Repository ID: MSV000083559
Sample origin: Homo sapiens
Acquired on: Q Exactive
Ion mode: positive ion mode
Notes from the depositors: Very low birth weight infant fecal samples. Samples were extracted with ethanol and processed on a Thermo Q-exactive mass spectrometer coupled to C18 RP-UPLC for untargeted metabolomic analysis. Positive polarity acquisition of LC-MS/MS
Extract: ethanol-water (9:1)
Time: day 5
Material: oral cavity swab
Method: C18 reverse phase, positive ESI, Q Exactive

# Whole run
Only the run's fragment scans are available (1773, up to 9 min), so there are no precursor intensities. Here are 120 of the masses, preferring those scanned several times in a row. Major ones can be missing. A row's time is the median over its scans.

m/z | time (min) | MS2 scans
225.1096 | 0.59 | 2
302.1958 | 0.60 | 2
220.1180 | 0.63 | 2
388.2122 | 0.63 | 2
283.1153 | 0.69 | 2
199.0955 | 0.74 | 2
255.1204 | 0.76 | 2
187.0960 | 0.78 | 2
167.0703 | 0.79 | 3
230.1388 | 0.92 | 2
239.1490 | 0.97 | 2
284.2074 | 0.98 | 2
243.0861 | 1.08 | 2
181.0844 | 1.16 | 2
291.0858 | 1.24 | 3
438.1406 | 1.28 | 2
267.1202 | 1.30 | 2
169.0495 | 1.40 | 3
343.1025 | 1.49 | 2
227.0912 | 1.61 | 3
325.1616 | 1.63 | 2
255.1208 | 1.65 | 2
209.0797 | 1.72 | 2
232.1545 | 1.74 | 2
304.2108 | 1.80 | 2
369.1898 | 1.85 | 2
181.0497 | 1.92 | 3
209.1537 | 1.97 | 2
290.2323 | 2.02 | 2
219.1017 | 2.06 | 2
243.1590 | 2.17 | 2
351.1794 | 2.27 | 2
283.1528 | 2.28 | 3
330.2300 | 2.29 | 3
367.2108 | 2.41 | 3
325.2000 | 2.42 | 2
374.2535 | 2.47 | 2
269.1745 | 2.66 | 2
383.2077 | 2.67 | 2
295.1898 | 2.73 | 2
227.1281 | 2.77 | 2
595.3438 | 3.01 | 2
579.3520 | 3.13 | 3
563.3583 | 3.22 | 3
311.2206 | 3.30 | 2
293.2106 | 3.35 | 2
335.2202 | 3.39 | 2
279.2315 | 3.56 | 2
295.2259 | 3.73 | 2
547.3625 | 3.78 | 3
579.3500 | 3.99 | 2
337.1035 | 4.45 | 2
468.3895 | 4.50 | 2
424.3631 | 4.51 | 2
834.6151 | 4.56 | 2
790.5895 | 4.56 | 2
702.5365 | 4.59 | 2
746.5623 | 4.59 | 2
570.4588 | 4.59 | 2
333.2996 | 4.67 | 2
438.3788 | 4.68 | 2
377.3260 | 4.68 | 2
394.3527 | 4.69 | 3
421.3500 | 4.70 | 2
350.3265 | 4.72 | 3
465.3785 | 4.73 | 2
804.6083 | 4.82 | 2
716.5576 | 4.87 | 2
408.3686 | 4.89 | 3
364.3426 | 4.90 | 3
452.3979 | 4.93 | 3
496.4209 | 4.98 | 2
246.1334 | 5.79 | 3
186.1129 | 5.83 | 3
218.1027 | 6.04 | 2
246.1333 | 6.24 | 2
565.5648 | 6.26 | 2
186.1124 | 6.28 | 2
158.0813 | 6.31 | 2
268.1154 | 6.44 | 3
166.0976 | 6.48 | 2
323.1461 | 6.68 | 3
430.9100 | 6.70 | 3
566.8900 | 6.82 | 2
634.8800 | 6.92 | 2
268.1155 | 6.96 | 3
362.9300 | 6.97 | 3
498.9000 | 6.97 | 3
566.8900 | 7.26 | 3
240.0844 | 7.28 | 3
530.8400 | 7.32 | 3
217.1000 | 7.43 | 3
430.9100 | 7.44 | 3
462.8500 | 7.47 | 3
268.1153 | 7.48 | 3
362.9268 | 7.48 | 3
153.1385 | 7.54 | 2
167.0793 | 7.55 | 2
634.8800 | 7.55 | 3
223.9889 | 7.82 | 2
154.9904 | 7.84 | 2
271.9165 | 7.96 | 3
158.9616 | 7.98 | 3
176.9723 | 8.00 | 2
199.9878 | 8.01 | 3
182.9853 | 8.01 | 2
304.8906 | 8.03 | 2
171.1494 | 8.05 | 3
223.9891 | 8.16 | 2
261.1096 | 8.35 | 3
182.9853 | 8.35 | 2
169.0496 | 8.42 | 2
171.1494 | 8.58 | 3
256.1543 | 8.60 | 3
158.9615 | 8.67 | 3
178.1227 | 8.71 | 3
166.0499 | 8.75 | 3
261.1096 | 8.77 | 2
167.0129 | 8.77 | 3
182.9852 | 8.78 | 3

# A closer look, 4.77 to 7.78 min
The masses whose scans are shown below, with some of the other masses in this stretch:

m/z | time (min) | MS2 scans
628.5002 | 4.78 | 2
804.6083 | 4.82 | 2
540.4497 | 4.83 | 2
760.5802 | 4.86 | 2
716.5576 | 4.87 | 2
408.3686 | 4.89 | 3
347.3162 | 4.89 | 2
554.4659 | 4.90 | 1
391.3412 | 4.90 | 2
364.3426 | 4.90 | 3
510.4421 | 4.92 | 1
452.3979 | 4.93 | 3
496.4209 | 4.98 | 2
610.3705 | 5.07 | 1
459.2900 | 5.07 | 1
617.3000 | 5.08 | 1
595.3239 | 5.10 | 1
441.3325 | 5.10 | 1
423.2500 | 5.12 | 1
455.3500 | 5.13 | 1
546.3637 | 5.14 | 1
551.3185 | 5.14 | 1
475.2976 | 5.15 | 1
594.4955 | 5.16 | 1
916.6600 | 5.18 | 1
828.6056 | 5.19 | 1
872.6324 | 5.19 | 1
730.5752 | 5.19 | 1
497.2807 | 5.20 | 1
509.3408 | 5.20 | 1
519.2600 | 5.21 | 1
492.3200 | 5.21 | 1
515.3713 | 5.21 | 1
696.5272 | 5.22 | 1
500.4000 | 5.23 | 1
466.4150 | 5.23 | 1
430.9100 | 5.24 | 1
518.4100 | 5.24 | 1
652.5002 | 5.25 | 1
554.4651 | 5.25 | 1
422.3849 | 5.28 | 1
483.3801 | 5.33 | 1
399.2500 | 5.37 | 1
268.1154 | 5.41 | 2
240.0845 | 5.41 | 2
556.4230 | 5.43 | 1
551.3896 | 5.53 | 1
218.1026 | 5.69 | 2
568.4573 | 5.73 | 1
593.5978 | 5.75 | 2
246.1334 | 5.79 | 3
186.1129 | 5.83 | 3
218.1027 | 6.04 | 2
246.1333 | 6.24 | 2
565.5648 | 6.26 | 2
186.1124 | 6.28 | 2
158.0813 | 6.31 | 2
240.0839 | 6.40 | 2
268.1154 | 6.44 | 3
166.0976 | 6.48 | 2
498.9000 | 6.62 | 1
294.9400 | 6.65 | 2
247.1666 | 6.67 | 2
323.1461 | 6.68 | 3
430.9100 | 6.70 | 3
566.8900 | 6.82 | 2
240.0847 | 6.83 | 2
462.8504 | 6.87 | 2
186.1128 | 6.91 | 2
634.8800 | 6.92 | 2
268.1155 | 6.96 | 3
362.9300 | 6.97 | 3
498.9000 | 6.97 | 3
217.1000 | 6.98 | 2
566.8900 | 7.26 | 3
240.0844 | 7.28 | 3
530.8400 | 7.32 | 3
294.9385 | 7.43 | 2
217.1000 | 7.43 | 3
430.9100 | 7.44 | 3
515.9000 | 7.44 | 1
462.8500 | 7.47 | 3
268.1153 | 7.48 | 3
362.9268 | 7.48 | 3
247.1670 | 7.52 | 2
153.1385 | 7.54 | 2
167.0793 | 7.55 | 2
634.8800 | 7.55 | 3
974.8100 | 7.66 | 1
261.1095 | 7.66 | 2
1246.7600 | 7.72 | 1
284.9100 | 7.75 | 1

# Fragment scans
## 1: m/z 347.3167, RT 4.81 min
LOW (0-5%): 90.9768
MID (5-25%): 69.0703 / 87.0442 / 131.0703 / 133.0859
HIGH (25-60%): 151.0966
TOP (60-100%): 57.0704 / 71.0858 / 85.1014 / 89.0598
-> [M+H]+ of C20H42O4; a weak lead is 2-[2-(2-tetradecoxyethoxy)ethoxy]ethanol, CCCCCCCCCCCCCCOCCOCCOCCO or something close to it.

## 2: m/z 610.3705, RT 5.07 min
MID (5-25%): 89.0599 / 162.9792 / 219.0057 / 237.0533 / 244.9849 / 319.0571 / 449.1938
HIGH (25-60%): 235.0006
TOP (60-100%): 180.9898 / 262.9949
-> Fragments with one fitting formula: 89.0599 C4H9O2+.

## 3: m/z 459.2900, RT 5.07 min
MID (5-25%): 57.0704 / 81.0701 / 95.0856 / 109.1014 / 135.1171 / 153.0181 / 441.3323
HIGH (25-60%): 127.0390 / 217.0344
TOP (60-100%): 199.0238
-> Fragments with one fitting formula: 135.1171 C10H15+, 109.1014 C8H13+, 95.0856 C7H11+, 81.0701 C6H9+, 57.0704 C4H9+.

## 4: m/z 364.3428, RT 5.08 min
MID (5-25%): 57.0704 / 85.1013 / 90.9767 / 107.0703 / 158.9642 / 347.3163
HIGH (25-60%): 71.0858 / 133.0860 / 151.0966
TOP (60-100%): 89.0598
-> This mass peaks at the same time as that of scan 1, and the two masses fit one molecule, C20H42O4, as [M+H]+ there and [M+NH4]+ here. Mass differences fit NH3 to 347.3163. [M+NH4]+ of C20H42O4; a weak lead is 2-[2-(2-tetradecoxyethoxy)ethoxy]ethanol, CCCCCCCCCCCCCCOCCOCCOCCO or something close to it. Likely class: Organooxygen compounds.

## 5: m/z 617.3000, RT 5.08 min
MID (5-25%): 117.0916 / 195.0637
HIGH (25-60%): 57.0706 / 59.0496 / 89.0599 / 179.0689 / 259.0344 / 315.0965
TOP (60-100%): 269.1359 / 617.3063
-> Fragments with one fitting formula: 117.0916 C6H13O2+, 89.0599 C4H9O2+, 59.0496 C3H7O+, 57.0706 C4H9+. Commonly read as 89.0599 (polyethylene glycol unit), though other structures fit.

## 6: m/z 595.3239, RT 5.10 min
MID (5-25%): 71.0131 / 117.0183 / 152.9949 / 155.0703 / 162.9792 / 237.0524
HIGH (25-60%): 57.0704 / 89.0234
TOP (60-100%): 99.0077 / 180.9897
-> Ion formula probably C28H52O11P+.

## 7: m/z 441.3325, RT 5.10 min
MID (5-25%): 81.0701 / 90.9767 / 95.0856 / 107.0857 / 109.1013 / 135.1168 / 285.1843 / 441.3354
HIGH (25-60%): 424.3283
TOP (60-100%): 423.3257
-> Likely formula C29H44O3 ([M+H]+, ion C29H45O3+).

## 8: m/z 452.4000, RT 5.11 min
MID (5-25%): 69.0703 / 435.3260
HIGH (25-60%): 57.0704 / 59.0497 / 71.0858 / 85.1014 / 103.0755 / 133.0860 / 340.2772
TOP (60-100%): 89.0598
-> Fragments with one fitting formula: 89.0598 C4H9O2+, 85.1014 C6H13+, 71.0858 C5H11+, 59.0497 C3H7O+, 57.0704 C4H9+. Commonly read as 89.0598 (polyethylene glycol unit), though other structures fit.

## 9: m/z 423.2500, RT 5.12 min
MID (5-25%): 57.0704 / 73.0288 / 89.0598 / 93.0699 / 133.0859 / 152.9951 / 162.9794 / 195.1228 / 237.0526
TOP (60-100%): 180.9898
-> Ion formula probably C20H40O7P+.
Ranked candidates for C20H39O7P [M+H]+:
(1,4-dioctoxy-1,4-dioxobutan-2-yl)phosphonic acid, CCCCCCCCOC(=O)CC(C(=O)OCCCCCCCC)P(=O)(O)O, p=0.13
dibutyl 2-dibutoxyphosphorylbutanedioate, CCCCOC(=O)CC(C(=O)OCCCC)P(=O)(OCCCC)OCCCC, p=0.09
something else, p=0.78

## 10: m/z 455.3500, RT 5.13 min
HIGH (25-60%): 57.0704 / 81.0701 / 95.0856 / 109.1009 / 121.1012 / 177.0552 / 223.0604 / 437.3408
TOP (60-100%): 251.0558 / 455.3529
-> Mass differences fit H2O to 437.3408. Composition C30H47O3+; not identified further. This scan alone may not settle the call.

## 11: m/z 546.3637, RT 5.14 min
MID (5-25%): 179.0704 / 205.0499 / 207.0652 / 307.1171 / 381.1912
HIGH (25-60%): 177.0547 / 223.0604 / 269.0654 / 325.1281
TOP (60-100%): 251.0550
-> Likely formula C28H48O9 ([M+NH4]+, ion C28H52NO9+).

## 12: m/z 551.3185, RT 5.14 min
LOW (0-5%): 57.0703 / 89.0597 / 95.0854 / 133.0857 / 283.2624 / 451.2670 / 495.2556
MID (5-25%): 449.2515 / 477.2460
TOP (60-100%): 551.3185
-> Appears at about the same time as scan 11, and the two masses fit one molecule, C28H48O9, as [M+NH4]+ there and [M+Na]+ here. So this ion is probably C28H48NaO9+.

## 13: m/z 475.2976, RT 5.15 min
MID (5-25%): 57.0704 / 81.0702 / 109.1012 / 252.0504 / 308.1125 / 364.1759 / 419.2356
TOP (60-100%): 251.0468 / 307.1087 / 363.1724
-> Mass differences fit C4H8 to 419.2356. [M+H]+ of C28H43O4P; best candidate, uncertain: bis(2,4-ditert-butylphenyl) hydrogen phosphate, CC(C)(C)c1ccc(OP(=O)(O)Oc2ccc(C(C)(C)C)cc2C(C)(C)C)c(C(C)(C)C)c1. Likely class: Organic phosphoric acids and derivatives.
Ranked candidates for C28H43O4P [M+H]+:
bis(2,4-ditert-butylphenyl) hydrogen phosphate, CC(C)(C)c1ccc(OP(=O)(O)Oc2ccc(C(C)(C)C)cc2C(C)(C)C)c(C(C)(C)C)c1, p=0.55
something else, p=0.45

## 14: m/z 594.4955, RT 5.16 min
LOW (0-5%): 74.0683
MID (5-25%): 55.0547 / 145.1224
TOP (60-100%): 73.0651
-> Ion formula probably C32H68NO8+.
Ranked candidates for C32H64O8 [M+NH4]+:
1,6,11,16,21,26,31,36-octaoxacyclotetracontane, C1CCOCCCCOCCCCOCCCCOCCCCOCCCCOCCCCOCCCCOC1, p=0.32
something else, p=0.68

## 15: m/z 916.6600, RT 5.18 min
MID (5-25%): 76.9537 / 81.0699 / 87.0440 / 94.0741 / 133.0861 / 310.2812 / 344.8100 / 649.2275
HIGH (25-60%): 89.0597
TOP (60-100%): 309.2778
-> [M+NH4]+ of C46H90O16; probably CCCCCCCCC=CCCCCCCCC(=O)OCCOCCOCCOCCOCCOCCOCCOCCOCCOCCOCCOCCOCCOCCO or a near isomer.

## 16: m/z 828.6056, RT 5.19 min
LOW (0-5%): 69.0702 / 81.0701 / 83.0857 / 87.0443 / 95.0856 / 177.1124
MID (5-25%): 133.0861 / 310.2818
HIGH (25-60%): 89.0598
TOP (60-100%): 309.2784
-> [M+NH4]+ of C42H82O14; a weak lead is CCCCCCCCC=CCCCCCCCC(=O)OCCOCCOCCOCCOCCOCCOCCOCCOCCOCCOCCOCCO or something close to it.

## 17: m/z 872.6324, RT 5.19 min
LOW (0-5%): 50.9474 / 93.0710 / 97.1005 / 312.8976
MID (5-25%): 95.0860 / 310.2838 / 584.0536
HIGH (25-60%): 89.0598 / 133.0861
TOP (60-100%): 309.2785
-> Likely formula C44H86O15 ([M+NH4]+, ion C44H90NO15+).
Ranked candidates for C44H86O15 [M+NH4]+:
CCCCCCCCC=CCCCCCCCC(=O)OCCOCCOCCOCCOCCOCCOCCOCCOCCOCCOCCOCCOCCO (in silico), p=0.20
something else, p=0.80

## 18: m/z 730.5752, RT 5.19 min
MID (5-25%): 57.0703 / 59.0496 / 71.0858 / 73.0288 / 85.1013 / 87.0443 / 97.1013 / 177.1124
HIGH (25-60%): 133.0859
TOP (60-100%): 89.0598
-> Fragments with one fitting formula: 89.0598 C4H9O2+, 85.1013 C6H13+, 71.0858 C5H11+, 59.0496 C3H7O+, 57.0703 C4H9+. Commonly read as 89.0598 (polyethylene glycol unit), though other structures fit.

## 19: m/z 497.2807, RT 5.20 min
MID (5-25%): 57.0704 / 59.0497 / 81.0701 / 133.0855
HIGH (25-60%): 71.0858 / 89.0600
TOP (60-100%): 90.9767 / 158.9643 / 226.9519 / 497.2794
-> Elutes with scan 13, and the two masses fit one molecule, C28H43O4P, as [M+H]+ there and [M+Na]+ here. That would make the ion C28H43NaO4P+.

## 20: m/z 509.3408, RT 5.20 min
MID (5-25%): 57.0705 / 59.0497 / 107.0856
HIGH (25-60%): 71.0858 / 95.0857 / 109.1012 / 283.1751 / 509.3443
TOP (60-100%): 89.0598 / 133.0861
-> Ion formula probably C27H50NaO7+.

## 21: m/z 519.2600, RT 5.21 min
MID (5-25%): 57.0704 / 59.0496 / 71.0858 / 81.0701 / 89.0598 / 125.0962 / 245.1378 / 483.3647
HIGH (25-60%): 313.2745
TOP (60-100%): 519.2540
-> Elutes with scan 13, and together they fit one molecule, C28H43O4P, as [M+H]+ there and [M+2Na-H]+ here. Without that clue: Fragments with one fitting formula: 89.0598 C4H9O2+, 81.0701 C6H9+, 71.0858 C5H11+, 59.0496 C3H7O+, 57.0704 C4H9+. Commonly read as 89.0598 (polyethylene glycol unit), though other structures fit. Tentative formulas, best first: C28H39O9+ 0.46.

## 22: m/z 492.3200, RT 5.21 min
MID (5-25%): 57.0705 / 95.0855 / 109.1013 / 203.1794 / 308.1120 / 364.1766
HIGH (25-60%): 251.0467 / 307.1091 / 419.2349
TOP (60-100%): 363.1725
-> [M+NH4]+ of C28H43O4P; best candidate, uncertain: bis(2,4-ditert-butylphenyl) hydrogen phosphate, CC(C)(C)c1ccc(OP(=O)(O)Oc2ccc(C(C)(C)C)cc2C(C)(C)C)c(C(C)(C)C)c1. Likely class: Organic phosphoric acids and derivatives.
Ranked candidates for C28H43O4P [M+NH4]+:
bis(2,4-ditert-butylphenyl) hydrogen phosphate, CC(C)(C)c1ccc(OP(=O)(O)Oc2ccc(C(C)(C)C)cc2C(C)(C)C)c(C(C)(C)C)c1, p=0.59
bis(2,6-ditert-butylphenyl) hydrogen phosphate, CC(C)(C)c1cccc(C(C)(C)C)c1OP(=O)(O)Oc1c(C(C)(C)C)cccc1C(C)(C)C, p=0.04
bis(3,5-ditert-butylphenyl) hydrogen phosphate, CC(C)(C)c1cc(OP(=O)(O)Oc2cc(C(C)(C)C)cc(C(C)(C)C)c2)cc(C(C)(C)C)c1, p=0.03
something else, p=0.34

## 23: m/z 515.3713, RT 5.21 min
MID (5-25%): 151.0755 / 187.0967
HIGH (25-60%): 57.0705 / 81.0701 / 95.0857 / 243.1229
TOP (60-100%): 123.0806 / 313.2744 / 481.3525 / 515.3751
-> Ion formula probably C30H52NaO5+. The call may need more than this one scan.

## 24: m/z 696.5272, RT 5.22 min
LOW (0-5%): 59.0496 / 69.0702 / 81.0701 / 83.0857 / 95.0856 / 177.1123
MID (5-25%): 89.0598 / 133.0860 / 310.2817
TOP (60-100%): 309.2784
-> [M+NH4]+ of C36H70O11; a weak lead is CCCCCCCCC=CCCCCCCCC(=O)OCCOCCOCCOCCOCCOCCOCCOCCOCCO or something close to it. Likely class: Fatty Acyls.

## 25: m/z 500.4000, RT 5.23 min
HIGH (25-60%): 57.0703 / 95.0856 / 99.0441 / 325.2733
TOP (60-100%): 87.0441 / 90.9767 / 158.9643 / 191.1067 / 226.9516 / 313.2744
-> Fragments with one fitting formula: 95.0856 C7H11+, 87.0441 C4H7O2+, 57.0703 C4H9+.

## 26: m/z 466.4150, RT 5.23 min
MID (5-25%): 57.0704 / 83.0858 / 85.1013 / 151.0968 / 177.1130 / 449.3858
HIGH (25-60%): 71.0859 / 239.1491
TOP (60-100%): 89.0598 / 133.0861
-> Fragments with one fitting formula: 89.0598 C4H9O2+, 85.1013 C6H13+, 83.0858 C6H11+, 71.0859 C5H11+, 57.0704 C4H9+. Commonly read as 89.0598 (polyethylene glycol unit), though other structures fit.

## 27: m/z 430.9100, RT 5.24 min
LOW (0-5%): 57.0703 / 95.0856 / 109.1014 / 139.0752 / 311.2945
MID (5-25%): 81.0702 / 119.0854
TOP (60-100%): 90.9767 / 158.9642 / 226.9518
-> Likely salt cluster ion.

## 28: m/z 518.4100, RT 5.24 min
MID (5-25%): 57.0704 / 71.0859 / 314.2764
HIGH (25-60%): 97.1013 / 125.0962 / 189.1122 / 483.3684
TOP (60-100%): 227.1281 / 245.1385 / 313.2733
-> Fragments with one fitting formula: 97.1013 C7H13+, 71.0859 C5H11+, 57.0704 C4H9+.

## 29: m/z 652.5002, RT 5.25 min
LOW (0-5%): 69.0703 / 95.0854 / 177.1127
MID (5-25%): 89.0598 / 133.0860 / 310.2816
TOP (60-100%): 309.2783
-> [M+NH4]+ of C34H66O10; a weak lead is CCCCCCCCC=CCCCCCCCC(=O)OCCOCCOCCOCCOCCOCCOCCOCCO or something close to it.

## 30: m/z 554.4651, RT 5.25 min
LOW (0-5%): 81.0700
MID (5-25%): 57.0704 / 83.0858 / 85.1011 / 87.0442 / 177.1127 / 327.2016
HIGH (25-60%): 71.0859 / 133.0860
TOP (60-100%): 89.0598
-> [M+NH4]+ of C29H60O8; a weak lead is CCCCCCCCCCCCCCCOCCOCCOCCOCCOCCOCCOCCO or something close to it. Likely class: Organooxygen compounds.

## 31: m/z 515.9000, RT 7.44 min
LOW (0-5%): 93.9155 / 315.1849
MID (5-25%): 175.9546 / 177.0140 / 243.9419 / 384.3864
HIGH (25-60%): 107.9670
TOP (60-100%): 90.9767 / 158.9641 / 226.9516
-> Likely inorganic or metal-containing ion.

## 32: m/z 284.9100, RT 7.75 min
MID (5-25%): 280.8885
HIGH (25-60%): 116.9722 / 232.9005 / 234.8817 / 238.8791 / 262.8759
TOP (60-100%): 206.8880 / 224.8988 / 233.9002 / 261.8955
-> Likely inorganic or metal-containing ion.

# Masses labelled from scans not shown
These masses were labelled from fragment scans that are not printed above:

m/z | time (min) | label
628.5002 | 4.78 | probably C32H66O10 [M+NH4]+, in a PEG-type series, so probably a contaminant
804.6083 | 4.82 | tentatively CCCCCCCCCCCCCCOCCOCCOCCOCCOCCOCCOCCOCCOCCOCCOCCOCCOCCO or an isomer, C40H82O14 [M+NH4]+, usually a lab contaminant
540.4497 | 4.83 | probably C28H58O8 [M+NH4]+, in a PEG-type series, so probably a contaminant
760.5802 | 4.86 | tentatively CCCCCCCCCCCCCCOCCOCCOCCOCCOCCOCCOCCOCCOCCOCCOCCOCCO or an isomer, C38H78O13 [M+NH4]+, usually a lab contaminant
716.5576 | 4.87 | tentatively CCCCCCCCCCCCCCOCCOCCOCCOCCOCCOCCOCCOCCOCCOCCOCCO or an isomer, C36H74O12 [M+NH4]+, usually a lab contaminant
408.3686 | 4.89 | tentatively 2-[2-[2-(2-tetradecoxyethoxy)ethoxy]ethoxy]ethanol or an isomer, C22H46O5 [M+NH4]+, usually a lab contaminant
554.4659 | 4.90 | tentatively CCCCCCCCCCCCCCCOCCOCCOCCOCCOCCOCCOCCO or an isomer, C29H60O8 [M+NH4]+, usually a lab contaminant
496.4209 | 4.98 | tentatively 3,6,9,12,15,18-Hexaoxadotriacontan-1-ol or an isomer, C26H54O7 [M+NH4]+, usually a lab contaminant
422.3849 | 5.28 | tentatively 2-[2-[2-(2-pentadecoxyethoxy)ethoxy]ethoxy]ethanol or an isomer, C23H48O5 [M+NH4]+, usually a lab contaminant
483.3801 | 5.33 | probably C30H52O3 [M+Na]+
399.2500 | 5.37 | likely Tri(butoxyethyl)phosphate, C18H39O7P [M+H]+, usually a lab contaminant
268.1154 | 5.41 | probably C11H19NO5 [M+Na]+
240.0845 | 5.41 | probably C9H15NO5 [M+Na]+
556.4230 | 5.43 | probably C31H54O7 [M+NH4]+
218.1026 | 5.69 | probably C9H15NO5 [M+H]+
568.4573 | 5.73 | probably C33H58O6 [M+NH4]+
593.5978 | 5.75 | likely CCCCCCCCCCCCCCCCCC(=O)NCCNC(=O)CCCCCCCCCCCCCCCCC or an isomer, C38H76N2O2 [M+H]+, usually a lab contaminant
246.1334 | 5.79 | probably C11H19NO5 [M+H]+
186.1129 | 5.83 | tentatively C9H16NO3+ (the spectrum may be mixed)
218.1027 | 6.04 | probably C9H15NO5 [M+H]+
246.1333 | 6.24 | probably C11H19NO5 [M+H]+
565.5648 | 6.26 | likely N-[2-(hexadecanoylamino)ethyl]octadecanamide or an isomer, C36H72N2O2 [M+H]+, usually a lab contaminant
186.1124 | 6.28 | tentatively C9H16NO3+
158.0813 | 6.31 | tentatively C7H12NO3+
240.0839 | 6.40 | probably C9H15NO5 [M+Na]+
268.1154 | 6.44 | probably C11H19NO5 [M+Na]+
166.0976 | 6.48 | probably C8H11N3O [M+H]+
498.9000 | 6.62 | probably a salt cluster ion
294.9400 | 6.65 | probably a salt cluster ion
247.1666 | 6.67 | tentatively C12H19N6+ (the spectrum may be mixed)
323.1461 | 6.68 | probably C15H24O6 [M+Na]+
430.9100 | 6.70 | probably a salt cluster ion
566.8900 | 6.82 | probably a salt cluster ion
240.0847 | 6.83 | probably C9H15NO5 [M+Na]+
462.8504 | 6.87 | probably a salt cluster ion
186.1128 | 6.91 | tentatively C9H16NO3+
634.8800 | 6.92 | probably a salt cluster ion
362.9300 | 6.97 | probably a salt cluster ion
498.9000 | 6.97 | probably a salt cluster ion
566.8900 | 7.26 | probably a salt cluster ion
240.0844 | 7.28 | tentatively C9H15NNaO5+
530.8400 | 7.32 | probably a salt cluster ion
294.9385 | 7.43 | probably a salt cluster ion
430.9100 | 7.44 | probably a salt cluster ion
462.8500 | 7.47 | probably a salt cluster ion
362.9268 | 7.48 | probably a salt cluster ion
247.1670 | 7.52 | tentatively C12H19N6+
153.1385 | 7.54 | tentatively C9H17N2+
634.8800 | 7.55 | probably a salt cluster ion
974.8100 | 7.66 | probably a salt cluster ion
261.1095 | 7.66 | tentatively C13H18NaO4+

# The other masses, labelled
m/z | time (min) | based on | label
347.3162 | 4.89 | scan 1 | tentatively 2-[2-(2-tetradecoxyethoxy)ethoxy]ethanol or an isomer, C20H42O4 [M+H]+, usually a lab contaminant
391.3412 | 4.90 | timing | probably [M+H]+ of the molecule that gives 408.3686 (C22H46O5), usually a lab contaminant
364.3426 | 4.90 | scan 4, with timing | probably [M+NH4]+ of the molecule that gives 347.3162 (tentatively 2-[2-(2-tetradecoxyethoxy)ethoxy]ethanol or an isomer), usually a lab contaminant
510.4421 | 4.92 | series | probably a PEG-type polymer or detergent, one of a series with steps of C2H4O
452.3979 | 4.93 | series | probably a PEG-type polymer or detergent, one of a series with steps of C2H4O
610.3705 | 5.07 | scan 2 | unknown
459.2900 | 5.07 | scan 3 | unknown
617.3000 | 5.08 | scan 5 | unknown
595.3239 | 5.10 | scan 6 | tentatively C28H52O11P+
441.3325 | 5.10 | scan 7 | probably C29H44O3 [M+H]+
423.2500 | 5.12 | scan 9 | tentatively C20H40O7P+
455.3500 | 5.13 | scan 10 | probably C30H47O3+
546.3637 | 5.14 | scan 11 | probably C28H48O9 [M+NH4]+
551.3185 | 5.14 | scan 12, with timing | probably [M+Na]+ of the molecule that gives 546.3637 (C28H48O9)
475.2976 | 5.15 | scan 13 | tentatively bis(2,4-ditert-butylphenyl) hydrogen phosphate, C28H43O4P [M+H]+, usually a lab contaminant
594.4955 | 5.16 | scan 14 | tentatively C32H68NO8+
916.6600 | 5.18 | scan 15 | likely CCCCCCCCC=CCCCCCCCC(=O)OCCOCCOCCOCCOCCOCCOCCOCCOCCOCCOCCOCCOCCOCCO or an isomer, C46H90O16 [M+NH4]+, usually a lab contaminant
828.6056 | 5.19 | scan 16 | tentatively CCCCCCCCC=CCCCCCCCC(=O)OCCOCCOCCOCCOCCOCCOCCOCCOCCOCCOCCOCCO or an isomer, C42H82O14 [M+NH4]+, usually a lab contaminant
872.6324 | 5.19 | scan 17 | probably C44H86O15 [M+NH4]+
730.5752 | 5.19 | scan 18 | unknown
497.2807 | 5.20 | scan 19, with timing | probably [M+Na]+ of the molecule that gives 475.2976 (C28H43O4P), usually a lab contaminant
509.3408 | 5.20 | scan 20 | tentatively C27H50NaO7+
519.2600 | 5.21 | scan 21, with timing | probably [M+2Na-H]+ of the molecule that gives 475.2976 (C28H43O4P), usually a lab contaminant
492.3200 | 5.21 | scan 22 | tentatively bis(2,4-ditert-butylphenyl) hydrogen phosphate, C28H43O4P [M+NH4]+, usually a lab contaminant
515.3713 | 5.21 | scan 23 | tentatively C30H52NaO5+
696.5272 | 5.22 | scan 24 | tentatively CCCCCCCCC=CCCCCCCCC(=O)OCCOCCOCCOCCOCCOCCOCCOCCOCCO or an isomer, C36H70O11 [M+NH4]+, usually a lab contaminant
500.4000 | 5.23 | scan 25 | unknown
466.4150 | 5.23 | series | probably a PEG-type polymer or detergent, one of a series with steps of C2H4O
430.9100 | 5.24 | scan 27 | probably a salt cluster ion
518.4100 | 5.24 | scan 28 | unknown
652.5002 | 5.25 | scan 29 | tentatively CCCCCCCCC=CCCCCCCCC(=O)OCCOCCOCCOCCOCCOCCOCCOCCO or an isomer, C34H66O10 [M+NH4]+, usually a lab contaminant
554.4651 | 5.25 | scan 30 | tentatively CCCCCCCCCCCCCCCOCCOCCOCCOCCOCCOCCOCCO or an isomer, C29H60O8 [M+NH4]+, usually a lab contaminant
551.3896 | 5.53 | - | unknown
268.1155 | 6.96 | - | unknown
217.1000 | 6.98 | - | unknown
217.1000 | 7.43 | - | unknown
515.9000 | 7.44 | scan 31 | probably an inorganic or metal-containing ion
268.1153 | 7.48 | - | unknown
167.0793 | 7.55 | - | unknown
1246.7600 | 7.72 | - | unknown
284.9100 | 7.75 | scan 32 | probably an inorganic or metal-containing ion

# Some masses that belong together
- At 4.89 min, 2 masses probably come from one molecule, tentatively 2-[2-[2-(2-tetradecoxyethoxy)ethoxy]ethoxy]ethanol or an isomer (C22H46O5), usually a lab contaminant: 408.3686 [M+NH4]+ and 391.3412 [M+H]+.
- At 4.89 min, 2 masses probably come from one molecule, tentatively 2-[2-(2-tetradecoxyethoxy)ethoxy]ethanol or an isomer (C20H42O4), usually a lab contaminant: 347.3162 [M+H]+ and 364.3426 [M+NH4]+.
- At 5.14 min, 2 masses probably come from one molecule, C28H48O9: 546.3637 [M+NH4]+ and 551.3185 [M+Na]+.
- At 5.15 min, 3 masses probably come from one molecule, tentatively bis(2,4-ditert-butylphenyl) hydrogen phosphate (C28H43O4P), usually a lab contaminant: 475.2976 [M+H]+, 497.2807 [M+Na]+ and 519.2600 [M+2Na-H]+.